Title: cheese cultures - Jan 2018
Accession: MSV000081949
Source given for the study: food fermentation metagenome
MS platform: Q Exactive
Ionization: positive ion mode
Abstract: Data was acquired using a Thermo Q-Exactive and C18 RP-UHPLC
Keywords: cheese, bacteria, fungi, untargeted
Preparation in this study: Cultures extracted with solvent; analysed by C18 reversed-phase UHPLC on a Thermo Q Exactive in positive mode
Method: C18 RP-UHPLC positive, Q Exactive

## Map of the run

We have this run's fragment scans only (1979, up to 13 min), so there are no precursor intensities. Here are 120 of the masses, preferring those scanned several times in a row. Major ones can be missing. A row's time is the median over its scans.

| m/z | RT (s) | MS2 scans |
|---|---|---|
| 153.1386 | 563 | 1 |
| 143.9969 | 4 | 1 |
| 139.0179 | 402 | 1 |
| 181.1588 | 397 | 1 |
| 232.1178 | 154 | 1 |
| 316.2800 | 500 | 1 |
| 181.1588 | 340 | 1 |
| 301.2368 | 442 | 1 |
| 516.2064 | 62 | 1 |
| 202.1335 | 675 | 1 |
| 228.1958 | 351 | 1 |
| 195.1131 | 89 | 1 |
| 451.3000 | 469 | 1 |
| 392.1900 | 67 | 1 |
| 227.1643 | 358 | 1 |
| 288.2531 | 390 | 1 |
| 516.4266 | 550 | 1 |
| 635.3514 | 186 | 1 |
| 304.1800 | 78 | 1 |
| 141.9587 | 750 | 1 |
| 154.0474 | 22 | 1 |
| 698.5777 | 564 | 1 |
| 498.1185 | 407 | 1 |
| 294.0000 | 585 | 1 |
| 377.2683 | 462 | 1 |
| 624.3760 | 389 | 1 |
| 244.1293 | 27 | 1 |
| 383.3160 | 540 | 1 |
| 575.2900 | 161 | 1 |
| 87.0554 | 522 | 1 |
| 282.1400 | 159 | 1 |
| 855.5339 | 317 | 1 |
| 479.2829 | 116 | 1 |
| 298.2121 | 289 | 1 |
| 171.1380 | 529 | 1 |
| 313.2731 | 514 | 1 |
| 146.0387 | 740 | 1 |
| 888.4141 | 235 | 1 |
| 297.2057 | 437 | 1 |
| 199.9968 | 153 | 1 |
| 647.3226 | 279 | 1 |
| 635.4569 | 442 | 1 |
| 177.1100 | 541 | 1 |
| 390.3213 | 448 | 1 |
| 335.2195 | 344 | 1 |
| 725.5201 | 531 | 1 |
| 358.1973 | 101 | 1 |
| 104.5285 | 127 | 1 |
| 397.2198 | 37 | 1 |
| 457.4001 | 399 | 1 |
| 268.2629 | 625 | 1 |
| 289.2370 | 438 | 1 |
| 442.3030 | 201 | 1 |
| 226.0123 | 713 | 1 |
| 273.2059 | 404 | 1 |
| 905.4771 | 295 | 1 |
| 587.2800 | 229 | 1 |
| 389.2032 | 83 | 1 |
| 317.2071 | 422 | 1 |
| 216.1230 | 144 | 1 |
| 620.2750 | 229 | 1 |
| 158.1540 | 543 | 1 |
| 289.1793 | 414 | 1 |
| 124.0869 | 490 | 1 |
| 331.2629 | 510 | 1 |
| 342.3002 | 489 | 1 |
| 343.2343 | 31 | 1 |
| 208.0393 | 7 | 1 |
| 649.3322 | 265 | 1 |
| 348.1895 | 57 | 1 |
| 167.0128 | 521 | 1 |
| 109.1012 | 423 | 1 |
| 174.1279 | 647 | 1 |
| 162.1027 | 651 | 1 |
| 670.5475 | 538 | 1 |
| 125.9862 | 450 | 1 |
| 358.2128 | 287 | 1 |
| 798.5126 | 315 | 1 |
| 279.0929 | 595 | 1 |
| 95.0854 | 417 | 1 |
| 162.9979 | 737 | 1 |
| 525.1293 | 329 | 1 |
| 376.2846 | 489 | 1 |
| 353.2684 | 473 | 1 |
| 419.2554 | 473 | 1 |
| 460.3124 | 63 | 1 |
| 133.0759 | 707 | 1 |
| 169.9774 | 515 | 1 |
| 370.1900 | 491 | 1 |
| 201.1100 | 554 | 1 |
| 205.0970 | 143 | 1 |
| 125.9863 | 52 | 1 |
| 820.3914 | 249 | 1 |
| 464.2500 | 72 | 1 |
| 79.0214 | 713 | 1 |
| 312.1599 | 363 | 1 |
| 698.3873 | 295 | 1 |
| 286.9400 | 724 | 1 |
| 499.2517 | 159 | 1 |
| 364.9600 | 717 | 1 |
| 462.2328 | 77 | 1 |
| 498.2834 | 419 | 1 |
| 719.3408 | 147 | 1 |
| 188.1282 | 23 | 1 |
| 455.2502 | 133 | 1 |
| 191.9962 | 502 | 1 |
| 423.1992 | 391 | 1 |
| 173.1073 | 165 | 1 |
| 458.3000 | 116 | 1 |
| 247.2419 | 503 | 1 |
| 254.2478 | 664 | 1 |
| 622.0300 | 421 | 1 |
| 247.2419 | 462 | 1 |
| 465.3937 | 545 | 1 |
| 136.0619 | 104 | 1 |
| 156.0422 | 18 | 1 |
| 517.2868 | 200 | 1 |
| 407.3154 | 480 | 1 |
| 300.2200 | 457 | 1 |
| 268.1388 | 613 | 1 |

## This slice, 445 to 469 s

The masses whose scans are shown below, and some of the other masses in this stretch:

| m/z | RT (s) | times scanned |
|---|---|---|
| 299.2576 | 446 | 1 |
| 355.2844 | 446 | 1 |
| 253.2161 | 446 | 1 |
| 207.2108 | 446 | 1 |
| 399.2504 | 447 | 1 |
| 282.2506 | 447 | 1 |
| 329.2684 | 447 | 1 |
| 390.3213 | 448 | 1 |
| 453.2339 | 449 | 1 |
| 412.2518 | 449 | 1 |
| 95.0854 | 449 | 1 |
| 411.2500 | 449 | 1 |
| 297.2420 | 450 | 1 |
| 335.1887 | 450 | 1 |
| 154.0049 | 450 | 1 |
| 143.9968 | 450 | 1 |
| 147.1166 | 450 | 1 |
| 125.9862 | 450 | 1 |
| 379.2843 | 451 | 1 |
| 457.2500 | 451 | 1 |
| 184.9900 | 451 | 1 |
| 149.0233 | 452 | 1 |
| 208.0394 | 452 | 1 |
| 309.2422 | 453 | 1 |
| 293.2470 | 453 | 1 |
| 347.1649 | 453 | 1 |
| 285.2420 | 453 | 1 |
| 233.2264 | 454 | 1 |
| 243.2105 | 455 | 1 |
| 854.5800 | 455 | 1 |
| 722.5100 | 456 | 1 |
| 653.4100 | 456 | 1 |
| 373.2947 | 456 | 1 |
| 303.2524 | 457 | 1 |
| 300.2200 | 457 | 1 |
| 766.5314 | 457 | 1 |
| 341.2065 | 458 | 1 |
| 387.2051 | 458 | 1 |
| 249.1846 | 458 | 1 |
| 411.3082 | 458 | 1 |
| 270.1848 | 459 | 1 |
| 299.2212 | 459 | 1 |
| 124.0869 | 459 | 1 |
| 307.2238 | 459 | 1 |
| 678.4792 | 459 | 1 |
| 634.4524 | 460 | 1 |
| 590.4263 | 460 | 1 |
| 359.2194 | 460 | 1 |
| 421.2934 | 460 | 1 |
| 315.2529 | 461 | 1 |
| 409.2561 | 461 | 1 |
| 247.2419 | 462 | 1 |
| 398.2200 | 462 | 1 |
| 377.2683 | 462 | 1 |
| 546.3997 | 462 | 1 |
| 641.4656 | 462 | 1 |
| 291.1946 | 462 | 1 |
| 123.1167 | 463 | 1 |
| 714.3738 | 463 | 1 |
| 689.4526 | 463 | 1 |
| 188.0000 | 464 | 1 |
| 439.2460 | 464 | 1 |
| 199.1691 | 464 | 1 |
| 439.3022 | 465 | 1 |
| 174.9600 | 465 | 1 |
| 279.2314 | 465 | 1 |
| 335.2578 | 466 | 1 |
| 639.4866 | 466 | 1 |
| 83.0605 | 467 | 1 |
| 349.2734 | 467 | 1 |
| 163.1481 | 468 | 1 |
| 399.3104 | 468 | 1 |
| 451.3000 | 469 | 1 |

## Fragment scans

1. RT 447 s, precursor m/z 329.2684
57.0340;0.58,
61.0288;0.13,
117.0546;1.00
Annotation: Likely formula C19H36O4 ([M+H]+, ion C19H37O4+). (p = 0.85).
Peak assignments:
- 117.0546 C5H9O3+
- 61.0288 C2H5O2+
- 57.0340 C3H5O+

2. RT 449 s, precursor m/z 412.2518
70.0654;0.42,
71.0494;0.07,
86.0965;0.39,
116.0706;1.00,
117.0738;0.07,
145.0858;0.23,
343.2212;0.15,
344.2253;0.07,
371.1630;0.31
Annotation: Ranked ion formulas (unconfirmed): C22H38NO4S+ 0.80. Top candidate: [M+H]+ of C22H37NO4S. Under C22H38NO4S+: assigned ions: 145.0858 C7H13O3+, 116.0706 C5H10NO2+, 86.0965 C5H12N+, 71.0494 C4H7O+, 70.0654 C4H8N+.

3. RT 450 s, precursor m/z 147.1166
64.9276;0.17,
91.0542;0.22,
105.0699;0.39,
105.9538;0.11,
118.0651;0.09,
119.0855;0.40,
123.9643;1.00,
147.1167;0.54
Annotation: Best ion formula, uncertain: C11H15+.

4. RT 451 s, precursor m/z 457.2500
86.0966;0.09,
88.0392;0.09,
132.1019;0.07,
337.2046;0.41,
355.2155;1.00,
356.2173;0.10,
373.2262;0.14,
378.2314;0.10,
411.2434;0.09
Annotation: Fragments with one fitting formula: 132.1019 C6H14NO2+, 88.0392 C3H6NO2+, 86.0966 C5H12N+.

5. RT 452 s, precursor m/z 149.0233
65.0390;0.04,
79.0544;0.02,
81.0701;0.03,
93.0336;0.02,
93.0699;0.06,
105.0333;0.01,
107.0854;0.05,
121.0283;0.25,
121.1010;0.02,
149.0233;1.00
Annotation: Ion formula C8H5O3+; adduct and structure open. (p = 1.00).
Peak assignments:
- 149.0233 C8H5O3+ (precursor)
- 121.0283 C7H5O2+ (loss of CO)
- 105.0333 C7H5O+ (loss of CO2)
- 93.0336 C6H5O+ (loss of C2O2)
- 65.0390 C5H5+ (loss of C3O3)

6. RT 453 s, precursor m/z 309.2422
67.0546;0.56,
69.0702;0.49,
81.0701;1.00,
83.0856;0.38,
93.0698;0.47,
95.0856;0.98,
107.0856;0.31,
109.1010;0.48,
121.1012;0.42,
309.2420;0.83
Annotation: Ion formula C19H33O3+; adduct and structure open. (p = 1.00).
Peak assignments:
- 309.2420 C19H33O3+ (precursor)
- 121.1012 C9H13+ (loss of C10H20O3)
- 109.1010 C8H13+
- 107.0856 C8H11+
- 95.0856 C7H11+
- 93.0698 C7H9+
- 83.0856 C6H11+
- 81.0701 C6H9+
- 69.0702 C5H9+
- 67.0546 C5H7+

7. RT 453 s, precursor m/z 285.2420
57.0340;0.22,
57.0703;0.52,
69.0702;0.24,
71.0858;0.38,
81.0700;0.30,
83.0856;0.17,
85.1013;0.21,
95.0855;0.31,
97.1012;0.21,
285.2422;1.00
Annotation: Ion formula C17H33O3+; adduct and structure open. (p = 1.00). Likely class: Glycerolipids.
Peak assignments:
- 285.2422 C17H33O3+ (precursor)
- 97.1012 C7H13+ (loss of C10H20O3)
- 95.0855 C7H11+ (loss of C10H22O3)
- 85.1013 C6H13+
- 83.0856 C6H11+
- 81.0700 C6H9+
- 71.0858 C5H11+
- 69.0702 C5H9+
- 57.0703 C4H9+
- 57.0340 C3H5O+

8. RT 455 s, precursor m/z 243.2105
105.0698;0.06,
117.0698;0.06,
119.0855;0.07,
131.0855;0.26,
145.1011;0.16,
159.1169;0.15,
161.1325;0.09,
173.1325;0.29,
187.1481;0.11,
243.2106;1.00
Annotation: Ion formula C18H27+; adduct and structure open. (p = 1.00).
Peak assignments:
- 243.2106 C18H27+ (precursor)
- 187.1481 C14H19+ (loss of C4H8)
- 173.1325 C13H17+ (loss of C5H10)
- 161.1325 C12H17+ (loss of C6H10)
- 159.1169 C12H15+ (loss of C6H12)
- 145.1011 C11H13+ (loss of C7H14)
- 131.0855 C10H11+ (loss of C8H16)
- 119.0855 C9H11+ (loss of C9H16)
- 117.0698 C9H9+ (loss of C9H18)
- 105.0698 C8H9+ (loss of C10H18)
Ranked candidates for C18H28O [M+H-H2O]+:
- CCC=CCC=CCC=CC=CC(O)CC=CCC (in silico), p=0.04
- CCC=CCC=CC=CC(O)CC=CCC=CCC (in silico), p=0.03
- CCC=CCC=CCC=CCC=CC=CC(O)CC (in silico), p=0.03
- something else, p=0.90

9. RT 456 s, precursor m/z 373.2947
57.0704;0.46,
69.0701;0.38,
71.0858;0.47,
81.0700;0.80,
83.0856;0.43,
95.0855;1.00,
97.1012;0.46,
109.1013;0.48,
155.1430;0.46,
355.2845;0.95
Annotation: Lipid MG 18:1;O (C21H40O5, [M+H]+); chains and positions are not fixed. (p = 0.91).
Peak assignments:
- 355.2845 C21H39O4+ (loss of H2O)
- 155.1430 C10H19O+
- 109.1013 C8H13+
- 97.1012 C7H13+
- 95.0855 C7H11+
- 83.0856 C6H11+
- 81.0700 C6H9+
- 71.0858 C5H11+
- 69.0701 C5H9+
- 57.0704 C4H9+

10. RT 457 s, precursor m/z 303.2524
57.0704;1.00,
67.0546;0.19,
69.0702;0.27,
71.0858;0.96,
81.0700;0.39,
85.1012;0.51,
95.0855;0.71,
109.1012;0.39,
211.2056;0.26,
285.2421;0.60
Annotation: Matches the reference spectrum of MG 14:0: C17H34O4, ion [M+H]+.
Peak assignments:
- 285.2421 C17H33O3+ (loss of H2O)
- 211.2056 C14H27O+ (loss of C3H8O3)
- 109.1012 C8H13+
- 95.0855 C7H11+
- 85.1012 C6H13+
- 81.0700 C6H9+
- 71.0858 C5H11+
- 69.0702 C5H9+
- 67.0546 C5H7+
- 57.0704 C4H9+

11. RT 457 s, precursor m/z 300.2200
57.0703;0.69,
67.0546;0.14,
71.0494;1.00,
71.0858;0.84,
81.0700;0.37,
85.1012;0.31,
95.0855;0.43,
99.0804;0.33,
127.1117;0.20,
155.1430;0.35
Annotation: Fragments with one fitting formula: 99.0804 C6H11O+, 95.0855 C7H11+, 85.1012 C6H13+, 81.0700 C6H9+, 71.0858 C5H11+, 71.0494 C4H7O+, 67.0546 C5H7+, 57.0703 C4H9+.

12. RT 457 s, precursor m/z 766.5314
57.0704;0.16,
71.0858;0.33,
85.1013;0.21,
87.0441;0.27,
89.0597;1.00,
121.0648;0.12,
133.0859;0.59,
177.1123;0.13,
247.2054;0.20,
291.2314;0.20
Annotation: [M+NH4]+ of C39H72O13; a weak lead is CCCCCCCCCc1ccc(OCCOCCOCCOCCOCCOCCOCCOCCOCCOCCOCCOCCO)cc1 or something close to it. (p = 0.52).
Peak assignments:
- 291.2314 C19H31O2+
- 247.2054 C17H27O+
- 177.1123 C8H17O4+
- 133.0859 C6H13O3+
- 121.0648 C8H9O+
- 89.0597 C4H9O2+
- 87.0441 C4H7O2+
- 85.1013 C6H13+
- 71.0858 C5H11+
- 57.0704 C4H9+
Ranked candidates for C39H72O13 [M+NH4]+:
- CCCCCCCCCc1ccc(OCCOCCOCCOCCOCCOCCOCCOCCOCCOCCOCCOCCO)cc1, p=0.33
- CCCCCCC(C)(C)c1ccc(OCCOCCOCCOCCOCCOCCOCCOCCOCCOCCOCCOCCO)cc1, p=0.04
- something else, p=0.63

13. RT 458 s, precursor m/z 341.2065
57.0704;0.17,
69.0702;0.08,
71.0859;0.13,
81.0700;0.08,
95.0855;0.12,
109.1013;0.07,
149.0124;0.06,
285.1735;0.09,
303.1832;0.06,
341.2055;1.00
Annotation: Best ion formula, uncertain: C17H29N2O5+. This spectrum alone may not be enough to confirm it. (p = 0.55).
Peak assignments:
- 341.2055 C17H29N2O5+ (precursor)
- 109.1013 C8H13+
- 95.0855 C7H11+
- 81.0700 C6H9+
- 71.0859 C5H11+
- 69.0702 C5H9+
- 57.0704 C4H9+
Ranked candidates for C17H28N2O5 [M+H]+:
- Perindoprilat, CCCC(NC(C)C(=O)N1C(C(=O)O)CC2CCCCC21)C(=O)O, p=0.51
- something else, p=0.49

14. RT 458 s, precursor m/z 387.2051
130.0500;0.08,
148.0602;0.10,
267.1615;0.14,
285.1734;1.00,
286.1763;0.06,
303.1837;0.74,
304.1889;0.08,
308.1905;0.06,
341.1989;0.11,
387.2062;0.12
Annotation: Neutral losses: CH2O2 to 341.1989. Fragments with one fitting formula: 130.0500 C5H8NO3+.

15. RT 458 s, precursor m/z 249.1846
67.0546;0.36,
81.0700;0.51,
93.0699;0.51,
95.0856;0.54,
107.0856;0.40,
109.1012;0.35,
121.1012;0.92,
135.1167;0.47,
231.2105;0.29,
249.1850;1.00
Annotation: Best ion formula, uncertain: C16H25O2+. This scan alone may not settle the call. (p = 0.89).
Peak assignments:
- 249.1850 C16H25O2+ (precursor)
- 135.1167 C10H15+ (loss of C6H10O2)
- 121.1012 C9H13+ (loss of C7H12O2)
- 109.1012 C8H13+ (loss of C8H12O2)
- 107.0856 C8H11+ (loss of C8H14O2)
- 95.0856 C7H11+ (loss of C9H14O2)
- 93.0699 C7H9+ (loss of C9H16O2)
- 81.0700 C6H9+ (loss of C10H16O2)
- 67.0546 C5H7+ (loss of C11H18O2)

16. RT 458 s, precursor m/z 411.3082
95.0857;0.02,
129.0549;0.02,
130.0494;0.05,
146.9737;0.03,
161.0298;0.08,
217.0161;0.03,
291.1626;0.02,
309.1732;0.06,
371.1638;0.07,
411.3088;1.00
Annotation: Fragments with one fitting formula: 130.0494 C5H8NO3+, 129.0549 C6H9O3+, 95.0857 C7H11+.

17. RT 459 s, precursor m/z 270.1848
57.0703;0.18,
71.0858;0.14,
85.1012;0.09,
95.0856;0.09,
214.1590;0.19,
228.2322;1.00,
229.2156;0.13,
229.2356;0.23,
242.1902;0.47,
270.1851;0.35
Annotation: Ion formula C18H24NO+; adduct and structure open. This scan alone may not settle the call. Much of the strong signal is not assigned to this ion.

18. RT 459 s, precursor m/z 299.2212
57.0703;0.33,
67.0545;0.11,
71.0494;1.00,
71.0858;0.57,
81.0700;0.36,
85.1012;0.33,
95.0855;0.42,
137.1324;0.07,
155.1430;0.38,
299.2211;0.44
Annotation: Best ion formula, uncertain: C17H31O4+.
Peak assignments:
- 299.2211 C17H31O4+ (precursor)
- 155.1430 C10H19O+ (loss of C7H12O3)
- 137.1324 C10H17+ (loss of C7H14O4)
- 95.0855 C7H11+
- 85.1012 C6H13+
- 81.0700 C6H9+
- 71.0858 C5H11+
- 71.0494 C4H7O+
- 67.0545 C5H7+
- 57.0703 C4H9+

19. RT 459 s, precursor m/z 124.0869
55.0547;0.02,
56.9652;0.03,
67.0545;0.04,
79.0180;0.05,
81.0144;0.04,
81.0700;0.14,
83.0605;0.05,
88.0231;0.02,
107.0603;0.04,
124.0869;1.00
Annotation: Ion formula C6H10N3+; adduct and structure open.

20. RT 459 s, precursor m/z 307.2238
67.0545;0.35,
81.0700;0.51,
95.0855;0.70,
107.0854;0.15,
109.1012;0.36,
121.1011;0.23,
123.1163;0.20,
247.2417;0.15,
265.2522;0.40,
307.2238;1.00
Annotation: Best ion formula, uncertain: C17H32NaO3+. Another ion of the same compound would help confirm this. (p = 0.66).
Peak assignments:
- 307.2238 C17H32NaO3+ (precursor)
- 123.1163 C9H15+ (loss of C8H17NaO3)
- 121.1011 C9H13+
- 109.1012 C8H13+ (loss of C9H19NaO3)
- 107.0854 C8H11+
- 95.0855 C7H11+
- 81.0700 C6H9+
- 67.0545 C5H7+

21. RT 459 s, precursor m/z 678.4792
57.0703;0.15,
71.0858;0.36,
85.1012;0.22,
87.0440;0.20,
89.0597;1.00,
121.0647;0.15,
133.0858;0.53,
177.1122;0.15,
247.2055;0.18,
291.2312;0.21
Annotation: [M+NH4]+ of C35H64O11; a weak lead is CCCCCCCCCc1ccc(OCCOCCOCCOCCOCCOCCOCCOCCOCCOCCO)cc1 or something close to it. (p = 0.52).
Peak assignments:
- 291.2312 C19H31O2+
- 247.2055 C17H27O+
- 177.1122 C8H17O4+
- 133.0858 C6H13O3+
- 121.0647 C8H9O+
- 89.0597 C4H9O2+
- 87.0440 C4H7O2+
- 85.1012 C6H13+
- 71.0858 C5H11+
- 57.0703 C4H9+
Ranked candidates for C35H64O11 [M+NH4]+:
- CCCCCCCCCc1ccc(OCCOCCOCCOCCOCCOCCOCCOCCOCCOCCO)cc1, p=0.18
- CCCCCCC(C)(C)c1ccc(OCCOCCOCCOCCOCCOCCOCCOCCOCCOCCO)cc1, p=0.14
- CC(C)CC(C)CC(C)c1ccc(OCCOCCOCCOCCOCCOCCOCCOCCOCCOCCO)cc1, p=0.06
- something else, p=0.62

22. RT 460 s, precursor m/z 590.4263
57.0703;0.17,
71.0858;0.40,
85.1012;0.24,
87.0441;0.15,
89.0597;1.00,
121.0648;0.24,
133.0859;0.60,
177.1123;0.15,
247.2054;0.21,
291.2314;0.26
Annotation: [M+NH4]+ of C31H56O9; a weak lead is CCCCCCCCCc1ccc(OCCOCCOCCOCCOCCOCCOCCOCCO)cc1 or something close to it. (p = 0.52). Likely class: Phenol ethers.
Peak assignments:
- 291.2314 C19H31O2+
- 247.2054 C17H27O+
- 121.0648 C8H9O+
- 87.0441 C4H7O2+
- 85.1012 C6H13+
- 71.0858 C5H11+
- 57.0703 C4H9+
Ranked candidates for C31H56O9 [M+NH4]+:
- CCCCCCCCCc1ccc(OCCOCCOCCOCCOCCOCCOCCOCCO)cc1, p=0.30
- CCCCCCC(C)(C)c1ccc(OCCOCCOCCOCCOCCOCCOCCOCCO)cc1, p=0.20
- something else, p=0.50

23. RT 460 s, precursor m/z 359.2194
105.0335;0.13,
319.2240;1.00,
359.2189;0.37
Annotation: Ranked ion formulas (unconfirmed): C20H32NaO4+ 0.21.

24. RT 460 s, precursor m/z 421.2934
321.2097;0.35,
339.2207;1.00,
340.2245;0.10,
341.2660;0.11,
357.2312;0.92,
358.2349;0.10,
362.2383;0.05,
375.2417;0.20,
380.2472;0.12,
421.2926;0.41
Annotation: Best ion formula, uncertain: C25H41O5+. This scan alone may not settle the call. Much of the strong signal is not assigned to this ion.

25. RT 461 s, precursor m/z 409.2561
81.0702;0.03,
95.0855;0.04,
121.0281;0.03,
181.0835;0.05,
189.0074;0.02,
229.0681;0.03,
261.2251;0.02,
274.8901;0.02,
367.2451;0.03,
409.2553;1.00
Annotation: Best ion formula, uncertain: C21H38NaO6+. (p = 0.65).
Peak assignments:
- 409.2553 C21H38NaO6+ (precursor)
- 367.2451 C19H36NaO5+ (loss of C2H2O)
- 229.0681 C8H14NaO6+ (loss of C13H24)
- 181.0835 C8H14NaO3+
- 121.0281 C7H5O2+
- 95.0855 C7H11+
- 81.0702 C6H9+
Ranked candidates for C21H38O6 [M+Na]+:
- 2-(2-methoxy-2-oxoethyl)-3-tetradecylbutanedioic acid, CCCCCCCCCCCCCCC(C(=O)O)C(CC(=O)OC)C(=O)O, p=0.11
- something else, p=0.89

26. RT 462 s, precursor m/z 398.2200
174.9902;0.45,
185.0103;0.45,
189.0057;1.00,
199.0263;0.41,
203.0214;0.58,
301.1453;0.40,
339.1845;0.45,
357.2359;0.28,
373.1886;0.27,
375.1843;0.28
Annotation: Unassigned.

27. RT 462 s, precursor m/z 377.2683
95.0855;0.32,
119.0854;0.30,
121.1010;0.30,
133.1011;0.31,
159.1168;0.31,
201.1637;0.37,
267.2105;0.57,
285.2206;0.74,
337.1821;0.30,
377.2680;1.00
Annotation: Probably MG 20:5, C23H36O4, as [M+H]+. (p = 0.80).
Peak assignments:
- 377.2680 C23H37O4+ (precursor)
- 285.2206 C20H29O+ (loss of C3H8O3)
- 267.2105 C20H27+
- 201.1637 C15H21+ (loss of C8H16O4)
- 159.1168 C12H15+
- 133.1011 C10H13+
- 121.1010 C9H13+
- 119.0854 C9H11+
- 95.0855 C7H11+

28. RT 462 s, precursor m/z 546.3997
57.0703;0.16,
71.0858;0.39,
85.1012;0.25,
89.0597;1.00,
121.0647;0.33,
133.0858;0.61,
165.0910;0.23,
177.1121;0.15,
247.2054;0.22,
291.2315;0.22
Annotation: [M+NH4]+ of C29H52O8; a weak lead is CCCCCCCCCc1ccc(OCCOCCOCCOCCOCCOCCOCCO)cc1 or something close to it. (p = 0.52). Likely class: Benzene and substituted derivatives.
Peak assignments:
- 291.2315 C19H31O2+
- 247.2054 C17H27O+
- 165.0910 C10H13O2+
- 121.0647 C8H9O+
- 85.1012 C6H13+
- 71.0858 C5H11+
- 57.0703 C4H9+
Ranked candidates for C29H52O8 [M+NH4]+:
- CCCCCCCCCc1ccc(OCCOCCOCCOCCOCCOCCOCCO)cc1, p=0.22
- CCCCCCC(C)(C)c1ccc(OCCOCCOCCOCCOCCOCCOCCO)cc1, p=0.18
- something else, p=0.60

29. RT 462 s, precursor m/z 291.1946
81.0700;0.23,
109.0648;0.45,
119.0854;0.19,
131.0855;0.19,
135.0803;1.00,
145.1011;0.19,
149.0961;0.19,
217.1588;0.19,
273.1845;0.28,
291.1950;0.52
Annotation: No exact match. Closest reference: FA 18:3;O2 ([M+H-H2O]+ 293.2111), shifted by -2.0157 (-H2). That gives C18H27O3+. The link is tentative.
Peak assignments:
- 291.1950 C18H27O3+ (precursor)
- 273.1845 C18H25O2+ (loss of H2O)
- 149.0961 C10H13O+ (loss of C8H14O2)
- 145.1011 C11H13+ (loss of C7H14O3)
- 135.0803 C9H11O+ (loss of C9H16O2)
- 131.0855 C10H11+ (loss of C8H16O3)
- 119.0854 C9H11+ (loss of C9H16O3)
- 109.0648 C7H9O+ (loss of C11H18O2)
- 81.0700 C6H9+

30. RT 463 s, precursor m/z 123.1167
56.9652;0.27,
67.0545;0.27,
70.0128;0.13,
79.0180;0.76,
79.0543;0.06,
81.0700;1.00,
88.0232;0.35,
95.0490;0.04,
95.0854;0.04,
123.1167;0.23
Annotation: Ion formula C9H15+; adduct and structure open.

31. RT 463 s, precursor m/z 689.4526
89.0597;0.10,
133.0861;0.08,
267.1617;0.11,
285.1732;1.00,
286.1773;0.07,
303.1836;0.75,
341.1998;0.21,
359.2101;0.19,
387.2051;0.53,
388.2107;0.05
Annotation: Fragments with one fitting formula: 133.0861 C6H13O3+, 89.0597 C4H9O2+.

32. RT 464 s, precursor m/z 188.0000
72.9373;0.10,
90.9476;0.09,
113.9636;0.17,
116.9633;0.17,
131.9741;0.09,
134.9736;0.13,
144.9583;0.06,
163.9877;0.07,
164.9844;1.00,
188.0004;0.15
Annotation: Likely inorganic or metal-containing ion. (p = 0.80)

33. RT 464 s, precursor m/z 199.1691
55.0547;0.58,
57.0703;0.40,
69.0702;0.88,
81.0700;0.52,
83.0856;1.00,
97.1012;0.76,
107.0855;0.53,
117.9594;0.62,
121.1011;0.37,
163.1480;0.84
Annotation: [M+H]+ of C12H22O2; a weak lead is 5-Dodecanolide, CCCCCCCC1CCCC(=O)O1 or something close to it. (p = 0.68).
Peak assignments:
- 163.1480 C12H19+ (loss of 2 H2O)
- 121.1011 C9H13+
- 107.0855 C8H11+
- 97.1012 C7H13+ (loss of C5H10O2)
- 83.0856 C6H11+ (loss of C6H12O2)
- 81.0700 C6H9+ (loss of C6H14O2)
- 69.0702 C5H9+ (loss of C7H14O2)
- 57.0703 C4H9+ (loss of C8H14O2)
- 55.0547 C4H7+ (loss of C8H16O2)
Ranked candidates for C12H22O2 [M+H]+:
- 5-Dodecanolide, CCCCCCCC1CCCC(=O)O1, p=0.14
- gamma-Dodecalactone, CCCCCCCCC1CCC(=O)O1, p=0.08
- 5-heptyl-3-methyloxolan-2-one, CCCCCCCC1CC(C)C(=O)O1, p=0.05
- 7-Hexyloxepan-2-one, CCCCCCC1CCCCC(=O)O1, p=0.05
- something else, p=0.68

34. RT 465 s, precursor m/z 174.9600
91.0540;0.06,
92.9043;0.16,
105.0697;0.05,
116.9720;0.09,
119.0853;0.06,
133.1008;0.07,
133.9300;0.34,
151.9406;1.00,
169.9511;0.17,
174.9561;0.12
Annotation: Not annotated.

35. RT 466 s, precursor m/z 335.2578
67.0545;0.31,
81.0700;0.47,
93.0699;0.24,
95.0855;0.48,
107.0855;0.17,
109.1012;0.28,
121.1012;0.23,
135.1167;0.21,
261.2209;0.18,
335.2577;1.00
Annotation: Ion formula C21H35O3+; adduct and structure open. (p = 1.00).
Peak assignments:
- 335.2577 C21H35O3+ (precursor)
- 261.2209 C18H29O+ (loss of C3H6O2)
- 135.1167 C10H15+
- 121.1012 C9H13+
- 109.1012 C8H13+
- 107.0855 C8H11+
- 95.0855 C7H11+
- 93.0699 C7H9+
- 81.0700 C6H9+
- 67.0545 C5H7+

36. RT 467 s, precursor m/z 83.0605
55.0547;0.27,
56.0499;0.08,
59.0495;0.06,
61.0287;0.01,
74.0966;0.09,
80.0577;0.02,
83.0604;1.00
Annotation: Likely formula C4H6N2 ([M+H]+, ion C4H7N2+).

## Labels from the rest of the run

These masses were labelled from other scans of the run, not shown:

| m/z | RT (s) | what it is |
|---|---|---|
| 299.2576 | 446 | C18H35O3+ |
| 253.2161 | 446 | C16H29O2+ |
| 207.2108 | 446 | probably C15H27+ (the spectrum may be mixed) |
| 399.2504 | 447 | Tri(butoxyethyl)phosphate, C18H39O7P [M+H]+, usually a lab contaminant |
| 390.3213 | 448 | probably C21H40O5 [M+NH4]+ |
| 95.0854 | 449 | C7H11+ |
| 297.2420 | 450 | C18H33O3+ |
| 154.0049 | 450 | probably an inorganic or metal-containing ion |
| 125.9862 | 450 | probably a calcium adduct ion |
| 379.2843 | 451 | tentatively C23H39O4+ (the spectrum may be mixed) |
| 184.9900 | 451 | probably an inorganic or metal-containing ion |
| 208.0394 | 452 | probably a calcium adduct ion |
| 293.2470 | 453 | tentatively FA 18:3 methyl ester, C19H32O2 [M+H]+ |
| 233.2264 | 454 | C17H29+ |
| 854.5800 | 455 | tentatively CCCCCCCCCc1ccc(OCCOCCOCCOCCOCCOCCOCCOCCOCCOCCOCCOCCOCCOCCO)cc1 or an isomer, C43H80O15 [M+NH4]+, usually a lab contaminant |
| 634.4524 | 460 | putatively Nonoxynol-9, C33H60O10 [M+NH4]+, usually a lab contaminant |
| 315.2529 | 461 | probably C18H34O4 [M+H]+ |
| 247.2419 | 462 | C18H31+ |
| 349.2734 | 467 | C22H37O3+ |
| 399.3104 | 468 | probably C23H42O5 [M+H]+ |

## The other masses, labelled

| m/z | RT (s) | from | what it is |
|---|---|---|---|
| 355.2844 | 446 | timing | probably [M+H-H2O]+ of the molecule that gives 390.3213 (C21H40O5) |
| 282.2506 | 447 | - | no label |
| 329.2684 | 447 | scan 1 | probably C19H36O4 [M+H]+ |
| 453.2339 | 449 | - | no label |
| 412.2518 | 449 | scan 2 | no label |
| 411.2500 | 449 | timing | probably [M+K]+ of the molecule that gives 390.3213 (C21H40O5) |
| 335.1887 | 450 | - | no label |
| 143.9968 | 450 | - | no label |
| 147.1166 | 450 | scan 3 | tentatively C11H15+ |
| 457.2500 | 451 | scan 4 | no label |
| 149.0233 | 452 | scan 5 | C8H5O3+ |
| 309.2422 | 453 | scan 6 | C19H33O3+ |
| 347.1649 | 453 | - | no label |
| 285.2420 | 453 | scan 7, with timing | probably [M+H-H2O]+ of the molecule that gives 303.2524 (putatively MG 14:0) |
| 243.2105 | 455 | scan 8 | C18H27+ |
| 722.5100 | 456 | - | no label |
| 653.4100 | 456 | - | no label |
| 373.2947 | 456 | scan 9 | MG 18:1;O, C21H40O5 [M+H]+ |
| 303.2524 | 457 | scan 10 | putatively MG 14:0, C17H34O4 [M+H]+ |
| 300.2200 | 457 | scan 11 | no label |
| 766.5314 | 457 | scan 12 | tentatively CCCCCCCCCc1ccc(OCCOCCOCCOCCOCCOCCOCCOCCOCCOCCOCCOCCO)cc1 or an isomer, C39H72O13 [M+NH4]+, usually a lab contaminant |
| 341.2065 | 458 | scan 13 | tentatively C17H29N2O5+ |
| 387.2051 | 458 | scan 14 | no label |
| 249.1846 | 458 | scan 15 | tentatively C16H25O2+ |
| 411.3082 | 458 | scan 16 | no label |
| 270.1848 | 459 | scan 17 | probably C18H24NO+ (the spectrum may be mixed) |
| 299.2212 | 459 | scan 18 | tentatively C17H31O4+ |
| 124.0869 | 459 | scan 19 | probably C6H10N3+ |
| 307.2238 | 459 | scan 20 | tentatively C17H32NaO3+ |
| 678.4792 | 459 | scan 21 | tentatively CCCCCCCCCc1ccc(OCCOCCOCCOCCOCCOCCOCCOCCOCCOCCO)cc1 or an isomer, C35H64O11 [M+NH4]+, usually a lab contaminant |
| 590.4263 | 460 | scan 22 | tentatively CCCCCCCCCc1ccc(OCCOCCOCCOCCOCCOCCOCCOCCO)cc1 or an isomer, C31H56O9 [M+NH4]+, usually a lab contaminant |
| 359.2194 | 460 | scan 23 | no label |
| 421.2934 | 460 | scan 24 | tentatively C25H41O5+ (the spectrum may be mixed) |
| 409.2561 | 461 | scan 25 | tentatively C21H38NaO6+ |
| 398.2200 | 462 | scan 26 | no label |
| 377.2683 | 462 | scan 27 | likely MG 20:5, C23H36O4 [M+H]+ |
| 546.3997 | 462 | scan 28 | tentatively CCCCCCCCCc1ccc(OCCOCCOCCOCCOCCOCCOCCO)cc1 or an isomer, C29H52O8 [M+NH4]+, usually a lab contaminant |
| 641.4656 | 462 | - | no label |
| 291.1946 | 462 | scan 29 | C18H27O3+ |
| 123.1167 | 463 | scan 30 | probably C9H15+ |
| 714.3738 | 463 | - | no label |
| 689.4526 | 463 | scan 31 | no label |
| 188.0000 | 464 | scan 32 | probably an inorganic or metal-containing ion |
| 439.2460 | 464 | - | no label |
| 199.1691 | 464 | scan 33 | tentatively 5-Dodecanolide or an isomer, C12H22O2 [M+H]+ |
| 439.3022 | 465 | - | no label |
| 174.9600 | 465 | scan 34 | no label |
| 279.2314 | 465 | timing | probably [M+H-2H2O]+ of the molecule that gives 315.2529 (C18H34O4) |
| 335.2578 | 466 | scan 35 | C21H35O3+ |
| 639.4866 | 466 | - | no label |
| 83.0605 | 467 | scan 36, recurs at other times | probably C4H6N2 [M+H]+ (perhaps background, or a peak's tail) |
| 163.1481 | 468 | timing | probably [M+H-2H2O]+ of the molecule that gives 199.1691 (tentatively 5-Dodecanolide or an isomer) |
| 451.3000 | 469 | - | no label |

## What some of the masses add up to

- At 448 s, 3 masses probably come from one molecule, C21H40O5: 390.3213 [M+NH4]+, 411.2500 [M+K]+ and 355.2844 [M+H-H2O]+.
- At 457 s, 2 masses probably come from one molecule, putatively MG 14:0 (C17H34O4): 303.2524 [M+H]+ and 285.2420 [M+H-H2O]+.
- At 461 s, 2 masses probably come from one molecule, C18H34O4: 315.2529 [M+H]+ and 279.2314 [M+H-2H2O]+.
- At 464 s, 2 masses probably come from one molecule, tentatively 5-Dodecanolide or an isomer (C12H22O2): 199.1691 [M+H]+ and 163.1481 [M+H-2H2O]+.